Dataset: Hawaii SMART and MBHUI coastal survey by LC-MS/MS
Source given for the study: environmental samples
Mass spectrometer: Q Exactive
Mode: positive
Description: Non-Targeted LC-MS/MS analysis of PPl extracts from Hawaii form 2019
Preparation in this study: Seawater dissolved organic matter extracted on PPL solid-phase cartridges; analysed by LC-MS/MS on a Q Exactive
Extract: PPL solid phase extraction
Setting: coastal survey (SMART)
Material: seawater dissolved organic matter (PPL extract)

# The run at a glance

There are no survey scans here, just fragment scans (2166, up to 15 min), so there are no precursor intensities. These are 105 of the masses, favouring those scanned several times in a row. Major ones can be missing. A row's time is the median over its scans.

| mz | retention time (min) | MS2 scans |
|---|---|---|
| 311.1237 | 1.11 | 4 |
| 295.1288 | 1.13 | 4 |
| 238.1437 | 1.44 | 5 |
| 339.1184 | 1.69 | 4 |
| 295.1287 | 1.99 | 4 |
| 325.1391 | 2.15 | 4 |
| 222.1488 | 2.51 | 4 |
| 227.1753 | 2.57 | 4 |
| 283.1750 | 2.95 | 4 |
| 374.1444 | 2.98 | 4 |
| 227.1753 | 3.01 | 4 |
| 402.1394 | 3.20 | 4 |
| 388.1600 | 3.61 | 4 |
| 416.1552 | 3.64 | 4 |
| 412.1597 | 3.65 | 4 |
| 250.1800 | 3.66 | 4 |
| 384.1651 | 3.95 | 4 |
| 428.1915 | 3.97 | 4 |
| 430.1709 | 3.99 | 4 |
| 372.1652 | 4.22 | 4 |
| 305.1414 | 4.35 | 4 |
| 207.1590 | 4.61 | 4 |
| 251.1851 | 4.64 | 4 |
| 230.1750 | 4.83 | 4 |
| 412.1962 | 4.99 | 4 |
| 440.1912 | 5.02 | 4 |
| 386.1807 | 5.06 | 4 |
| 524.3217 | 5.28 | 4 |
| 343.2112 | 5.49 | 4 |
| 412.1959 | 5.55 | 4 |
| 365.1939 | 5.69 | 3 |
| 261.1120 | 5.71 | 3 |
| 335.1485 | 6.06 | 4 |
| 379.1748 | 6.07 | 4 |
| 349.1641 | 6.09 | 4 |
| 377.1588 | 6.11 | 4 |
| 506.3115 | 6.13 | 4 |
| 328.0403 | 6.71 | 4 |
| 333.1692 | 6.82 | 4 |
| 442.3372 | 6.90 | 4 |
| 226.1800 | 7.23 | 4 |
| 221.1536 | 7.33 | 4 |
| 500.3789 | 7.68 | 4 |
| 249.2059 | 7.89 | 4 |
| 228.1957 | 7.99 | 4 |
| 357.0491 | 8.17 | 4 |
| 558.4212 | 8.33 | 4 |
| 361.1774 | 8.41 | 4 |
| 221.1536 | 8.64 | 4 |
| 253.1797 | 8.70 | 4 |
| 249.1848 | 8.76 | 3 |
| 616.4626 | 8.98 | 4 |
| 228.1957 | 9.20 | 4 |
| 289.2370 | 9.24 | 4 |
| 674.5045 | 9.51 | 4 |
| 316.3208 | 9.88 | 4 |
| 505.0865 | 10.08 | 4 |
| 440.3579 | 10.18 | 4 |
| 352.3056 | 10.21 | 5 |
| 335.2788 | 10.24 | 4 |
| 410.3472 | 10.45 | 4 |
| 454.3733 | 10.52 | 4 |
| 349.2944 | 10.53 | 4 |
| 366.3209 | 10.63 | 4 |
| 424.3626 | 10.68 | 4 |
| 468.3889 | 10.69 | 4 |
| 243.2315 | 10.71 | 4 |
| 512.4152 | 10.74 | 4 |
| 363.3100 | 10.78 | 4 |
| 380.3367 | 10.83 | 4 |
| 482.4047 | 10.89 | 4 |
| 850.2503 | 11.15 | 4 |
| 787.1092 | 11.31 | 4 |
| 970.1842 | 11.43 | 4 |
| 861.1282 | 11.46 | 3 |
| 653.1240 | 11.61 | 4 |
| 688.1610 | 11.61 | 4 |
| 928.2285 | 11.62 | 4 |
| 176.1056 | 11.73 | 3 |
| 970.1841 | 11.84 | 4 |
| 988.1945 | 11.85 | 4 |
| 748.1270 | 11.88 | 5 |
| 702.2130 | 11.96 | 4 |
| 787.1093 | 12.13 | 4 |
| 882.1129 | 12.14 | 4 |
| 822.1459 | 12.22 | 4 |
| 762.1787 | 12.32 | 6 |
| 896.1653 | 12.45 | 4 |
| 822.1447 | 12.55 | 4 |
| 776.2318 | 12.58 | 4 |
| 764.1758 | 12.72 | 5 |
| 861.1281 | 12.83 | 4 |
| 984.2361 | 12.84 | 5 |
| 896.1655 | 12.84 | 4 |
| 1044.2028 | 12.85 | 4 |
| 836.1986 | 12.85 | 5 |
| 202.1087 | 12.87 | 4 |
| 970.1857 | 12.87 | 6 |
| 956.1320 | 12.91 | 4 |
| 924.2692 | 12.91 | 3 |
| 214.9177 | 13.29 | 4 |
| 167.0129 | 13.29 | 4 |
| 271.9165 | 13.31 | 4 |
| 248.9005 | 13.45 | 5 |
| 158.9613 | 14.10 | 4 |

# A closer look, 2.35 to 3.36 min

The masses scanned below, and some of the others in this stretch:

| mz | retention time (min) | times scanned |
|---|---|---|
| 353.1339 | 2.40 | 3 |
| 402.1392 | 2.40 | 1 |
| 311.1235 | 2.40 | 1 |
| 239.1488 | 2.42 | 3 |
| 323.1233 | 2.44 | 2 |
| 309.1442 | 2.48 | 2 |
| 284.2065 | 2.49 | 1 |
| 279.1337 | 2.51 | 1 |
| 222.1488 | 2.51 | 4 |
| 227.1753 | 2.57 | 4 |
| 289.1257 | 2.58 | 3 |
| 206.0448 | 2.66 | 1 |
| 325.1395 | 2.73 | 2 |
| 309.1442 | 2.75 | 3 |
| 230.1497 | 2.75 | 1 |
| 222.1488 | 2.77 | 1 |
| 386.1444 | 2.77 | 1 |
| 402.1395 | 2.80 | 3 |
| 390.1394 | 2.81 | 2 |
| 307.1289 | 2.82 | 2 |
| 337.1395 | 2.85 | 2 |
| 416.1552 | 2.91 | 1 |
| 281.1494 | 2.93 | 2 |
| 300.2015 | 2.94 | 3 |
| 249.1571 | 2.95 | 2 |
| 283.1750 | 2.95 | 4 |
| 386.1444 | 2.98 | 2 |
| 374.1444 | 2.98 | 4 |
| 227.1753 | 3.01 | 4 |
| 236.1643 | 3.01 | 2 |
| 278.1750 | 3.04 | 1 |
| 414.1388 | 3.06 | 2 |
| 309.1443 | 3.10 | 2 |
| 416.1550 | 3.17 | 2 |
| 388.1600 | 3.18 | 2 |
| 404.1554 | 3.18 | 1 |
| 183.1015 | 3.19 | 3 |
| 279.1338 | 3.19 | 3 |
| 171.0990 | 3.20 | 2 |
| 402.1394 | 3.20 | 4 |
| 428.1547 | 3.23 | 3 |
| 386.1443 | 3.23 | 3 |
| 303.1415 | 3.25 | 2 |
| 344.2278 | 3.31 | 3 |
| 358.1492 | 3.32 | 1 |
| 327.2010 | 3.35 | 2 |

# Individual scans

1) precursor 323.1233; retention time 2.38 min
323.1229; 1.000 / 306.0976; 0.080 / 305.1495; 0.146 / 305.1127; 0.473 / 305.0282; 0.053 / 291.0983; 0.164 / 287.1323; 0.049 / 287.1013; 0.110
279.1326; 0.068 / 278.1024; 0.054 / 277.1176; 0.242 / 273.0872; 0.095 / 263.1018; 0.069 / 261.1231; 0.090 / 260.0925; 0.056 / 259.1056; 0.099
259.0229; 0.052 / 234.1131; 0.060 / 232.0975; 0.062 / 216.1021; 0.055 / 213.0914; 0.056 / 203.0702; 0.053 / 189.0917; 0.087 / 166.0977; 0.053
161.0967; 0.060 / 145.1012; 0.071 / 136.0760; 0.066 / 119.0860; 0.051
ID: Composition C15H19N2O6+; not identified further.

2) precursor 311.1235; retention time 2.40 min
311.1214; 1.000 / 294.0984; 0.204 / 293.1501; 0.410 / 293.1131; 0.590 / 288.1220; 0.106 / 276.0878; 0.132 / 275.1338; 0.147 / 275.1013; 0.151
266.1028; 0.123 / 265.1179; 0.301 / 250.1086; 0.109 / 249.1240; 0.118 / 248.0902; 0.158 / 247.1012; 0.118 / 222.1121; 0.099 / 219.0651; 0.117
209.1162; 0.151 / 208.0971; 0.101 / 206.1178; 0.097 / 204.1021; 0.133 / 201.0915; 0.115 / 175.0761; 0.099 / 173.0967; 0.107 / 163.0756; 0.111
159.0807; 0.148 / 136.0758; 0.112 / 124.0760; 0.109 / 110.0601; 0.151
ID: Losses from the precursor: NH3 to 294.0984, H2O to 293.1131, H2O + NH3 to 276.0878, CH2O2 to 265.1179. By mass alone: 136.0758 C8H10NO+, 124.0760 C7H10NO+, 110.0601 C6H8NO+. Possible markers: 136.0758 (tyrosine immonium).

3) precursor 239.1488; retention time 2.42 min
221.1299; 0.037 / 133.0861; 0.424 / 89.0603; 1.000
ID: Likely pentaethylene glycol, OCCOCCOCCOCCOCCO (C10H22O6, [M+H]+). Likely class: Organooxygen compounds.
Possible structures for C10H22O6 [M+H]+ (probability):
pentaethylene glycol, OCCOCCOCCOCCOCCO: 0.83
other: 0.17
Assigned peaks:
133.0861 = C6H13O3+ (C4H10O3 lost)
89.0603 = C4H9O2+ (C6H14O4 lost)

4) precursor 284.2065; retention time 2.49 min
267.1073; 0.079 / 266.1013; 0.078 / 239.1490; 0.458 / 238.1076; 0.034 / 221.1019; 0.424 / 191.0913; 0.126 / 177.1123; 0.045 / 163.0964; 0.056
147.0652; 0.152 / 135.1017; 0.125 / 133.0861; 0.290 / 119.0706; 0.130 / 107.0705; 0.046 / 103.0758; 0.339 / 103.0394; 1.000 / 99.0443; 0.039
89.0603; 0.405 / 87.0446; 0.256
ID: C12H30NO6+; most likely C12H26O6 as [M+NH4]+. No structure assigned.
Assigned peaks:
239.1490 = C10H23O6+ (C2H7N lost)
147.0652 = C6H11O4+
135.1017 = C6H15O3+ (C6H15NO3 lost)
133.0861 = C6H13O3+
119.0706 = C5H11O3+
107.0705 = C4H11O3+ (C8H19NO3 lost)
103.0758 = C5H11O2+
103.0394 = C4H7O3+
89.0603 = C4H9O2+
87.0446 = C4H7O2+

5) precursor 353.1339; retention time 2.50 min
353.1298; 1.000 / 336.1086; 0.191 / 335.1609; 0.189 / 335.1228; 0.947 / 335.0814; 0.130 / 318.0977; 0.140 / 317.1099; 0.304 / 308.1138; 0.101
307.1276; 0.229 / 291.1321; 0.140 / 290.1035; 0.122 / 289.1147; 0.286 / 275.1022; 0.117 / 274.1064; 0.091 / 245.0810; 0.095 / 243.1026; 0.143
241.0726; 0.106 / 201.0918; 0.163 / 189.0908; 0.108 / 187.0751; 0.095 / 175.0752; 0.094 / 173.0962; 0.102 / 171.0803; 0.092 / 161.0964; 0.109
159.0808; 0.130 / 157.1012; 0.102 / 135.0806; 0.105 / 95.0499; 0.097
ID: Losses from the precursor: NH3 to 336.1086, H2O + NH3 to 318.0977, CH3NO to 308.1138. By mass alone: 135.0806 C9H11O+, 95.0499 C6H7O+.

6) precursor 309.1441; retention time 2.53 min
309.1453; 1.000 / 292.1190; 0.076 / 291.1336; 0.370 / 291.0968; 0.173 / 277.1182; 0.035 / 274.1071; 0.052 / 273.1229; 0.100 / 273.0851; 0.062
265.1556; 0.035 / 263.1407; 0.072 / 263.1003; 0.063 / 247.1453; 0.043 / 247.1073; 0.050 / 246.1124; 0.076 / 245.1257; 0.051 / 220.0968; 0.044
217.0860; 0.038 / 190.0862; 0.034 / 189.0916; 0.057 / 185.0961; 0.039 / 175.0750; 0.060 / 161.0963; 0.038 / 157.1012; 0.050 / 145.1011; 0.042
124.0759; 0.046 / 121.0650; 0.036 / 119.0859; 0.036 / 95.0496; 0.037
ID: Composition C15H21N2O5+; not identified further.

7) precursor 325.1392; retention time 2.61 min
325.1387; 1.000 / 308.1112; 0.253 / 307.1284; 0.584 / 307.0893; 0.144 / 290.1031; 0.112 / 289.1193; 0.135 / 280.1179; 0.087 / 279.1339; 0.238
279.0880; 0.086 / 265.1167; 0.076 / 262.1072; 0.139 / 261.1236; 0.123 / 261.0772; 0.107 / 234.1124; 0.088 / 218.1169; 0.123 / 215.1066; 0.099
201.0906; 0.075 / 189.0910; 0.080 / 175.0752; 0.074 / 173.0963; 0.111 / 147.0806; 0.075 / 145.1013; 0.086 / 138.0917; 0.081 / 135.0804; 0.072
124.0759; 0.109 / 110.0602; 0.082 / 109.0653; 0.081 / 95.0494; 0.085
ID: Composition C15H21N2O6+; not identified further.
Assigned peaks:
325.1387 = C15H21N2O6+ (precursor)
290.1031 = C15H16NO5+ (H2O + NH3 lost)
289.1193 = C15H17N2O4+ (2 H2O lost)
280.1179 = C14H18NO5+ (CH3NO lost)
279.1339 = C14H19N2O4+ (CH2O2 lost)
279.0880 = C14H15O6+ (CH6N2 lost)
262.1072 = C14H16NO4+ (CH5NO2 lost)
261.1236 = C14H17N2O3+ (CH2O2 + H2O lost)
261.0772 = C14H13O5+
234.1124 = C13H16NO3+ (C2H5NO3 lost)
215.1066 = C14H15O2+ (CH6N2O4 lost)
189.0910 = C12H13O2+ (C3H8N2O4 lost)
175.0752 = C11H11O2+ (C4H10N2O4 lost)
173.0963 = C12H13O+ (C3H8N2O5 lost)
147.0806 = C10H11O+ (C5H10N2O5 lost)
145.1013 = C11H13+ (C4H8N2O6 lost)
138.0917 = C8H12NO+ (C7H9NO5 lost)
135.0804 = C9H11O+ (C6H10N2O5 lost)
124.0759 = C7H10NO+
110.0602 = C6H8NO+
109.0653 = C7H9O+
95.0494 = C6H7O+

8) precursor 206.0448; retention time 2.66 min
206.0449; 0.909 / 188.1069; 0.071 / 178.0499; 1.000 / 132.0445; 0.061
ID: [M+H]+ of C10H7NO4; best candidate, uncertain: xanthurenic acid, O=C(O)c1cc(O)c2cccc(O)c2n1. Likely class: Quinolines and derivatives.
Possible structures for C10H7NO4 [M+H]+ (probability):
xanthurenic acid, O=C(O)c1cc(O)c2cccc(O)c2n1: 0.58
6-hydroxykynurenic acid, O=C(O)c1cc(=O)c2cc(O)ccc2[nH]1: 0.05
other: 0.37
Assigned peaks:
206.0449 = C10H8NO4+ (precursor)
178.0499 = C9H8NO3+ (CO lost)
132.0445 = C8H6NO+ (C2H2O3 lost)

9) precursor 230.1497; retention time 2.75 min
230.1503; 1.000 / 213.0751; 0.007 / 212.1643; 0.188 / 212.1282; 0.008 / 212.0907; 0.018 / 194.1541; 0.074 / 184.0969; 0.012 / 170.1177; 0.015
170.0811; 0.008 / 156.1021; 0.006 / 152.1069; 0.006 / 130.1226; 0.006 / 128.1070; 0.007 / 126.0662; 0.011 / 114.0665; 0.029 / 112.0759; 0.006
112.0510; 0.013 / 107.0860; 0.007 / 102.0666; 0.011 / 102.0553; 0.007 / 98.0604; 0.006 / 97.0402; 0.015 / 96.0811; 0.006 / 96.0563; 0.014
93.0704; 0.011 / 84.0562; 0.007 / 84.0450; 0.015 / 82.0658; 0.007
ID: By mass alone: 126.0662 C5H8N3O+, 114.0665 C4H8N3O+, 112.0510 C4H6N3O+, 102.0666 C3H8N3O+, 97.0402 C4H5N2O+, 96.0563 C4H6N3+, 93.0704 C7H9+, 84.0450 C4H6NO+.

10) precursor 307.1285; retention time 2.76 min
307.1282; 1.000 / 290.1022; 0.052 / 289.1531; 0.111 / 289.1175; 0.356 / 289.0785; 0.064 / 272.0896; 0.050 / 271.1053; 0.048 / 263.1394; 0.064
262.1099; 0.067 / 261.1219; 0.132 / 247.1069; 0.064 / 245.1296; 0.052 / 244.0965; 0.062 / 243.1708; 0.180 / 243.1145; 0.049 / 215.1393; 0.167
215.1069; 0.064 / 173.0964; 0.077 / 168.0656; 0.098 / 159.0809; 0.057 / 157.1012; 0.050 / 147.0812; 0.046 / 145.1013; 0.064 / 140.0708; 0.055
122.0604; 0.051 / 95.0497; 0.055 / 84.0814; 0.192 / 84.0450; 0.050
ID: Composition C15H19N2O5+; not identified further.
Assigned peaks:
307.1282 = C15H19N2O5+ (precursor)
290.1022 = C15H16NO5+ (NH3 lost)
263.1394 = C14H19N2O3+ (CO2 lost)
245.1296 = C14H17N2O2+ (CH2O3 lost)
243.1145 = C14H15N2O2+ (CH2O2 + H2O lost)
215.1069 = C14H15O2+ (CH4N2O3 lost)
173.0964 = C12H13O+ (C3H6N2O4 lost)
168.0656 = C8H10NO3+ (C7H9NO2 lost)
159.0809 = C11H11O+ (C4H8N2O4 lost)
157.1012 = C12H13+ (C3H6N2O5 lost)
147.0812 = C10H11O+ (C5H8N2O4 lost)
145.1013 = C11H13+ (C4H6N2O5 lost)
140.0708 = C7H10NO2+ (C8H9NO3 lost)
122.0604 = C7H8NO+ (C8H11NO4 lost)
95.0497 = C6H7O+
84.0814 = C5H10N+
84.0450 = C4H6NO+

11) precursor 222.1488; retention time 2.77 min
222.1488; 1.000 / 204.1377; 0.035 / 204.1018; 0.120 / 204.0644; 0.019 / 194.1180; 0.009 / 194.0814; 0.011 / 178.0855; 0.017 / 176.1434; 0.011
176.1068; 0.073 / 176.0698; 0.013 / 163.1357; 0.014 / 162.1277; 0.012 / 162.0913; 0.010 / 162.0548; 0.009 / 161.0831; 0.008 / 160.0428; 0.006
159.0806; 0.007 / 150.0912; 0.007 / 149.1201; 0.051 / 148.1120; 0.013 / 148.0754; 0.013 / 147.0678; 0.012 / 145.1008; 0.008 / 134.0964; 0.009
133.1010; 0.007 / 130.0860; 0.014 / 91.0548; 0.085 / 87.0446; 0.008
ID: Composition C13H20NO2+; not identified further.
Assigned peaks:
222.1488 = C13H20NO2+ (precursor)
194.1180 = C11H16NO2+ (C2H4 lost)
176.1434 = C12H18N+ (CH2O2 lost)
176.1068 = C11H14NO+ (C2H6O lost)
163.1357 = C11H17N+•
162.1277 = C11H16N+ (C2H4O2 lost)
162.0913 = C10H12NO+ (C3H8O lost)
159.0806 = C11H11O+
150.0912 = C9H12NO+ (C4H8O lost)
149.1201 = C10H15N+•
148.1120 = C10H14N+ (C3H6O2 lost)
148.0754 = C9H10NO+ (C4H10O lost)
147.0678 = C9H9NO+•
145.1008 = C11H13+ (C2H7NO2 lost)
134.0964 = C9H12N+ (C4H8O2 lost)
133.1010 = C10H13+ (C3H7NO2 lost)
130.0860 = C6H12NO2+ (C7H8 lost)
91.0548 = C7H7+ (C6H13NO2 lost)
87.0446 = C4H7O2+ (C9H13N lost)

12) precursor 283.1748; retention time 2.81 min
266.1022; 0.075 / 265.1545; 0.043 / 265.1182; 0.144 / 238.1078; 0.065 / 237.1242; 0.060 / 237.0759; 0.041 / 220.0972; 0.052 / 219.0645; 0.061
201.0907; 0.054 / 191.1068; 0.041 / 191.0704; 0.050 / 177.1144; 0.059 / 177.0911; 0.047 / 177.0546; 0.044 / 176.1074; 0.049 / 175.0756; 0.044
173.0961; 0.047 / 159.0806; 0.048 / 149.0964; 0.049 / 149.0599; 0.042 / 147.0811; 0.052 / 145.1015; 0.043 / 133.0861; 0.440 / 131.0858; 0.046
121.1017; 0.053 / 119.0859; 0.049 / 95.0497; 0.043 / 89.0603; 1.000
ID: Likely Hexaethylene glycol, OCCOCCOCCOCCOCCOCCO (C12H26O7, [M+H]+). Likely class: Organooxygen compounds.
Possible structures for C12H26O7 [M+H]+ (probability):
Hexaethylene glycol, OCCOCCOCCOCCOCCOCCO: 0.78
other: 0.22
Assigned peaks:
149.0964 = C10H13O+
149.0599 = C9H9O2+
147.0811 = C10H11O+
145.1015 = C11H13+
133.0861 = C6H13O3+ (C6H14O4 lost)
131.0858 = C10H11+
121.1017 = C9H13+
119.0859 = C9H11+
95.0497 = C6H7O+
89.0603 = C4H9O2+ (C8H18O5 lost)

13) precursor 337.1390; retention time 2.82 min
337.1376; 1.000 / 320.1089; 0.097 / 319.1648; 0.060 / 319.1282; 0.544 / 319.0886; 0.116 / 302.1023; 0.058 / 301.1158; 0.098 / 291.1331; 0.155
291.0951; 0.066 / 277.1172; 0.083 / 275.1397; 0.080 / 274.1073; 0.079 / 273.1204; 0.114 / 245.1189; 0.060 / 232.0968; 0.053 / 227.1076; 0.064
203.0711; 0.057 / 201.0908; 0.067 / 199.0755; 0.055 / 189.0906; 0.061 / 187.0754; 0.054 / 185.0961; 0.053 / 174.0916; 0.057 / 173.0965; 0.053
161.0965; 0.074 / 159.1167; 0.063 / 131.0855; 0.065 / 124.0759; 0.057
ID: Losses from the precursor: H2O + NH3 to 302.1023. By mass alone: 131.0855 C10H11+, 124.0759 C7H10NO+.

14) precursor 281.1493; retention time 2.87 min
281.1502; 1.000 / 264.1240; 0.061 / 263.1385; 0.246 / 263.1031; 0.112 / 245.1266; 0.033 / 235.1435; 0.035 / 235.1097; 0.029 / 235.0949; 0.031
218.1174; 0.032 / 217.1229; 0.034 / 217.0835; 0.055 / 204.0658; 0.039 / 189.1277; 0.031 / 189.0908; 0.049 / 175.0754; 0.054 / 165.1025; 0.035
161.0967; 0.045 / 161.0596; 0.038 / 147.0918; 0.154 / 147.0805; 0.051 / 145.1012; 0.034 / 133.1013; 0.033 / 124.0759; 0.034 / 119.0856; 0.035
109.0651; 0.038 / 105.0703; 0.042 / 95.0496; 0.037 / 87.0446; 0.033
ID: Composition C14H21N2O4+; not identified further.
Assigned peaks:
281.1502 = C14H21N2O4+ (precursor)
264.1240 = C14H18NO4+ (NH3 lost)
218.1174 = C13H16NO2+ (CH5NO2 lost)
204.0658 = C11H10NO3+
189.1277 = C13H17O+ (CH4N2O3 lost)
189.0908 = C12H13O2+ (C2H8N2O2 lost)
175.0754 = C11H11O2+ (C3H10N2O2 lost)
165.1025 = C9H13N2O+ (C5H8O3 lost)
161.0967 = C11H13O+ (C3H8N2O3 lost)
161.0596 = C10H9O2+ (C4H12N2O2 lost)
147.0918 = C9H11N2+ (C5H10O4 lost)
147.0805 = C10H11O+ (C4H10N2O3 lost)
145.1012 = C11H13+ (C3H8N2O4 lost)
133.1013 = C10H13+ (C4H8N2O4 lost)
124.0759 = C7H10NO+ (C7H11NO3 lost)
119.0856 = C9H11+ (C5H10N2O4 lost)
109.0651 = C7H9O+ (C7H12N2O3 lost)
105.0703 = C8H9+ (C6H12N2O4 lost)
95.0496 = C6H7O+ (C8H14N2O3 lost)
87.0446 = C4H7O2+ (C10H14N2O2 lost)

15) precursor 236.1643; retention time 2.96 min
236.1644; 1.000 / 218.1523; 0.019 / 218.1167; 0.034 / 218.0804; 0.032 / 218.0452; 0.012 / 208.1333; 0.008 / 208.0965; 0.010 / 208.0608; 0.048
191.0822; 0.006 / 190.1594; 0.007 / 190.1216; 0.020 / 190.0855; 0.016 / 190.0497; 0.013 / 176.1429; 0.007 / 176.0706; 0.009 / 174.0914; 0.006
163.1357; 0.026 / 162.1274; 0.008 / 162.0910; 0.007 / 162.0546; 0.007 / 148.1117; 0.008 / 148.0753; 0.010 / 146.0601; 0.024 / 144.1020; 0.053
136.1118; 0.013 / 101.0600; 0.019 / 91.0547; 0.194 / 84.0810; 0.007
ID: C14H22NO2+; most likely C14H21NO2 as [M+H]+. No structure assigned.
Possible structures for C14H21NO2 [M+H]+ (probability):
5-(1-phenylpropan-2-ylamino)pentanoic acid, CC(Cc1ccccc1)NCCCCC(=O)O: 0.18
3-methyl-2-(1-phenylpropan-2-ylamino)butanoic acid, CC(Cc1ccccc1)NC(C(=O)O)C(C)C: 0.04
other: 0.78
Assigned peaks:
236.1644 = C14H22NO2+ (precursor)
163.1357 = C11H17N+•
148.1117 = C10H14N+ (C4H8O2 lost)
148.0753 = C9H10NO+ (C5H12O lost)
144.1020 = C7H14NO2+ (C7H8 lost)
136.1118 = C9H14N+ (C5H8O2 lost)
101.0600 = C5H9O2+ (C9H13N lost)
91.0547 = C7H7+ (C7H15NO2 lost)

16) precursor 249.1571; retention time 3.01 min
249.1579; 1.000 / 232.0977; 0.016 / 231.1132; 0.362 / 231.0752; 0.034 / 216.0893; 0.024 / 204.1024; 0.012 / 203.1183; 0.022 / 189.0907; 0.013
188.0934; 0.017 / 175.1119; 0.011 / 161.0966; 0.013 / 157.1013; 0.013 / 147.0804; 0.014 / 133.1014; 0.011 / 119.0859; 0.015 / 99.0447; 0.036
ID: Composition C12H22N2NaO2+; not identified further. Another ion of the same compound would help confirm this.

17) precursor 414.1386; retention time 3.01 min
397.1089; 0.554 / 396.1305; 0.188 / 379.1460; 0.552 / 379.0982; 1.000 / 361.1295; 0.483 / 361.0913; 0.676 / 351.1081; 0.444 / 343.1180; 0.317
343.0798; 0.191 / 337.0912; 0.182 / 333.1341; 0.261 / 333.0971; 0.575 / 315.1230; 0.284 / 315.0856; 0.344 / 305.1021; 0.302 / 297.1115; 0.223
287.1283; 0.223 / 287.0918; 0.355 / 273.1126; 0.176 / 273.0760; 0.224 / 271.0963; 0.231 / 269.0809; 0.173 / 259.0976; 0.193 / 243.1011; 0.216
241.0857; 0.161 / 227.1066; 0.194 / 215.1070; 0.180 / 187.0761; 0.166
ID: C18H24NO10+; most likely C18H20O10 as [M+NH4]+. No structure assigned.

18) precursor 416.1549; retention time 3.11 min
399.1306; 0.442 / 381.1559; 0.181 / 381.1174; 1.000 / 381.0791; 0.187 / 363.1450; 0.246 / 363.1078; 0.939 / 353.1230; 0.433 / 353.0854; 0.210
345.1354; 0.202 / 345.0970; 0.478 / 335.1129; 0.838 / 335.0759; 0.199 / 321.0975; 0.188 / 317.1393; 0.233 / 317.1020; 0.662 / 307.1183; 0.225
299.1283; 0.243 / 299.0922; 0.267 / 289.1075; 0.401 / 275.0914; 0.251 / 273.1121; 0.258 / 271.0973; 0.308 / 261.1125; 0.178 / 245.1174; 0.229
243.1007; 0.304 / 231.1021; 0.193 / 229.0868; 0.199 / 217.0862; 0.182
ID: C18H26NO10+; most likely C18H22O10 as [M+NH4]+. No structure assigned.
Assigned peaks:
399.1306 = C18H23O10+ (NH3 lost)
363.1078 = C18H19O8+ (2 H2O + NH3 lost)
353.1230 = C17H21O8+ (CH5NO2 lost)
345.0970 = C18H17O7+
335.1129 = C17H19O7+
335.0759 = C16H15O8+
321.0975 = C16H17O7+
317.1020 = C17H17O6+
307.1183 = C16H19O6+ (C2H7NO4 lost)
299.0922 = C17H15O5+
289.1075 = C16H17O5+
275.0914 = C15H15O5+
273.1121 = C16H17O4+
271.0973 = C16H15O4+
261.1125 = C15H17O4+ (C3H9NO6 lost)
245.1174 = C15H17O3+ (C3H9NO7 lost)
231.1021 = C14H15O3+ (C4H11NO7 lost)
217.0862 = C13H13O3+ (C5H13NO7 lost)

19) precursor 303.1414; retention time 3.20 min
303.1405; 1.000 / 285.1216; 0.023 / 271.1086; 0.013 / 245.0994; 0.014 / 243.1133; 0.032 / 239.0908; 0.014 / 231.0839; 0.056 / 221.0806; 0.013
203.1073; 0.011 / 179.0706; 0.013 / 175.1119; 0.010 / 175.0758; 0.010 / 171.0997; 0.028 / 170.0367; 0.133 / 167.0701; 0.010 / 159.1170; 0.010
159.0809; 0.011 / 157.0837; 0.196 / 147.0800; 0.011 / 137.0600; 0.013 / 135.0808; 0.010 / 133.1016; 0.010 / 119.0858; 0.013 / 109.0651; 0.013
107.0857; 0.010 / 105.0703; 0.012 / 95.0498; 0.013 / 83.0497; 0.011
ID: C12H24NaO7+; most likely C12H24O7 as [M+Na]+. No structure assigned. This scan alone may not settle the call.
Assigned peaks:
303.1405 = C12H24NaO7+ (precursor)
245.0994 = C9H18NaO6+ (C3H6O lost)
231.0839 = C8H16NaO6+ (C4H8O lost)
179.0706 = C10H11O3+
175.0758 = C11H11O2+
171.0997 = C7H16NaO3+ (C5H8O4 lost)
167.0701 = C9H11O3+
159.1170 = C12H15+
159.0809 = C11H11O+
157.0837 = C6H14NaO3+ (C6H10O4 lost)
147.0800 = C10H11O+
137.0600 = C8H9O2+
135.0808 = C9H11O+
133.1016 = C10H13+
119.0858 = C9H11+
109.0651 = C7H9O+
107.0857 = C8H11+
105.0703 = C8H9+
95.0498 = C6H7O+
83.0497 = C5H7O+

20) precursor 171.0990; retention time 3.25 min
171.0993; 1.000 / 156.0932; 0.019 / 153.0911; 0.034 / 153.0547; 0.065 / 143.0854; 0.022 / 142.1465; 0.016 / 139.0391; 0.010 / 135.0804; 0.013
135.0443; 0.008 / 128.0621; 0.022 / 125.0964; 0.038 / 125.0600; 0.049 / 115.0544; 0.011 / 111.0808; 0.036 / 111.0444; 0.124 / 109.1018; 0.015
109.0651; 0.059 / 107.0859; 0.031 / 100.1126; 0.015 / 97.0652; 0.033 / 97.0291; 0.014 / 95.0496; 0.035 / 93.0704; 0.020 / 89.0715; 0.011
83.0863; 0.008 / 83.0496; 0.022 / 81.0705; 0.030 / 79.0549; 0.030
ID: By mass alone: 125.0600 C7H9O2+, 111.0444 C6H7O2+, 97.0652 C6H9O+, 97.0291 C5H5O2+, 95.0496 C6H7O+.

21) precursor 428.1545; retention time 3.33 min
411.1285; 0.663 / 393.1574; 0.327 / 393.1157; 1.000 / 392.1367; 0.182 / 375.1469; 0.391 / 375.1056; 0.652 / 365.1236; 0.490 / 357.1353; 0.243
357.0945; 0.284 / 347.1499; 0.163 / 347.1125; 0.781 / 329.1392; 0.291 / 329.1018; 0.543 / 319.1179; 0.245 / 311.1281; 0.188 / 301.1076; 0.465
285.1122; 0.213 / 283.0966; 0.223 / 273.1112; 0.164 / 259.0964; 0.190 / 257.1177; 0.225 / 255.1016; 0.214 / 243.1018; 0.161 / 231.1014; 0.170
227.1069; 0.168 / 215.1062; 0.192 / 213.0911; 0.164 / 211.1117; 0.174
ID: C19H26NO10+; most likely C19H22O10 as [M+NH4]+. No structure assigned.
Assigned peaks:
411.1285 = C19H23O10+ (NH3 lost)
392.1367 = C19H22NO8+ (2 H2O lost)
365.1236 = C18H21O8+ (CH5NO2 lost)
347.1125 = C18H19O7+
329.1018 = C18H17O6+
319.1179 = C17H19O6+ (C2H7NO4 lost)
301.1076 = C17H17O5+
285.1122 = C17H17O4+
283.0966 = C17H15O4+
259.0964 = C15H15O4+ (C4H11NO6 lost)
257.1177 = C16H17O3+ (C3H9NO7 lost)
255.1016 = C16H15O3+
243.1018 = C15H15O3+ (C4H11NO7 lost)
231.1014 = C14H15O3+ (C5H11NO7 lost)
227.1069 = C15H15O2+
213.0911 = C14H13O2+
211.1117 = C15H15O+

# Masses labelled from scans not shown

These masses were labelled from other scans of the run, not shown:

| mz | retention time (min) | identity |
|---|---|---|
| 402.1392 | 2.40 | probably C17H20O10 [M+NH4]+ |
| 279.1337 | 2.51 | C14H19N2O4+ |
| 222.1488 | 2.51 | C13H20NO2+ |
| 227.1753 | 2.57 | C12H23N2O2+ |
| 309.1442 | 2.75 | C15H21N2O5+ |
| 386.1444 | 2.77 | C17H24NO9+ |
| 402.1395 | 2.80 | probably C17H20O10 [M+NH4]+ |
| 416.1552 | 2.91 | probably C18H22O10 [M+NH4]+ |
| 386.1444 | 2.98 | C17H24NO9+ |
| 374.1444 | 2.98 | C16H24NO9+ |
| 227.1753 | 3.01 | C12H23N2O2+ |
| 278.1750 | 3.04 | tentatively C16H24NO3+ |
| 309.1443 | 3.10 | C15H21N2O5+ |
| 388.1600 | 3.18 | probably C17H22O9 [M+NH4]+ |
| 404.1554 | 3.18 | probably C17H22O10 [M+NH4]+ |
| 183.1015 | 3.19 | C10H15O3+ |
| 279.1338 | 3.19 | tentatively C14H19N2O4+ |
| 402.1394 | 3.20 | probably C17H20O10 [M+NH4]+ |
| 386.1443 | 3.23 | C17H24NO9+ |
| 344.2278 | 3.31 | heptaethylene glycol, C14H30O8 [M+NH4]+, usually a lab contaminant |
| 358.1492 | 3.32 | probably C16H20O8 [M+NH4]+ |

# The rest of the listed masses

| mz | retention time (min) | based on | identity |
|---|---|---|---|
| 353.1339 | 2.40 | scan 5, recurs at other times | no label (perhaps background, or a peak's tail) |
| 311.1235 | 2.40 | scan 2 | no label |
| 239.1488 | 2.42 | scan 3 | likely pentaethylene glycol, C10H22O6 [M+H]+, usually a lab contaminant |
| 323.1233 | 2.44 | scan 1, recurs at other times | probably C15H19N2O6+ (perhaps background, or a peak's tail) |
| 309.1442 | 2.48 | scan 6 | probably C15H21N2O5+ |
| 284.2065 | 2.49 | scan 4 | probably C12H26O6 [M+NH4]+ |
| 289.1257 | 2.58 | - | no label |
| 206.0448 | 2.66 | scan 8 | tentatively xanthurenic acid, C10H7NO4 [M+H]+ |
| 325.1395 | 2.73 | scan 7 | C15H21N2O6+ |
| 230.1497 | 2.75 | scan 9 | no label |
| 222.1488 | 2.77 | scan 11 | C13H20NO2+ |
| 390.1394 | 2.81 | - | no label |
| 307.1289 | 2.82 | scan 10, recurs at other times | C15H19N2O5+ (perhaps background, or a peak's tail) |
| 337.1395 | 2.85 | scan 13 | no label |
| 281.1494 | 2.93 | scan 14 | C14H21N2O4+ |
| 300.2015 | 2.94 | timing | probably [M+NH4]+ of the molecule that gives 283.1750 (likely Hexaethylene glycol), usually a lab contaminant |
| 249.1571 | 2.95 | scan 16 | probably C12H22N2NaO2+ |
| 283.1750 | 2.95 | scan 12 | likely Hexaethylene glycol, C12H26O7 [M+H]+, usually a lab contaminant |
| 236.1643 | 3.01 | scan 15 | probably C14H21NO2 [M+H]+ |
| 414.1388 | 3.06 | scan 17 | probably C18H20O10 [M+NH4]+ |
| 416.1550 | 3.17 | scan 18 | probably C18H22O10 [M+NH4]+ |
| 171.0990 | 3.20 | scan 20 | no label |
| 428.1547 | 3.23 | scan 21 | probably C19H22O10 [M+NH4]+ |
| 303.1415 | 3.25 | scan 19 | probably C12H24O7 [M+Na]+ |
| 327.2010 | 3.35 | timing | probably [M+H]+ of the molecule that gives 344.2278 (heptaethylene glycol), usually a lab contaminant |

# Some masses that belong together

- At 2.95 min, 2 masses probably come from one molecule, likely Hexaethylene glycol (C12H26O7), usually a lab contaminant: 283.1750 [M+H]+ and 300.2015 [M+NH4]+.
- At 3.31 min, 2 masses probably come from one molecule, heptaethylene glycol (C14H30O8), usually a lab contaminant: 344.2278 [M+NH4]+ and 327.2010 [M+H]+.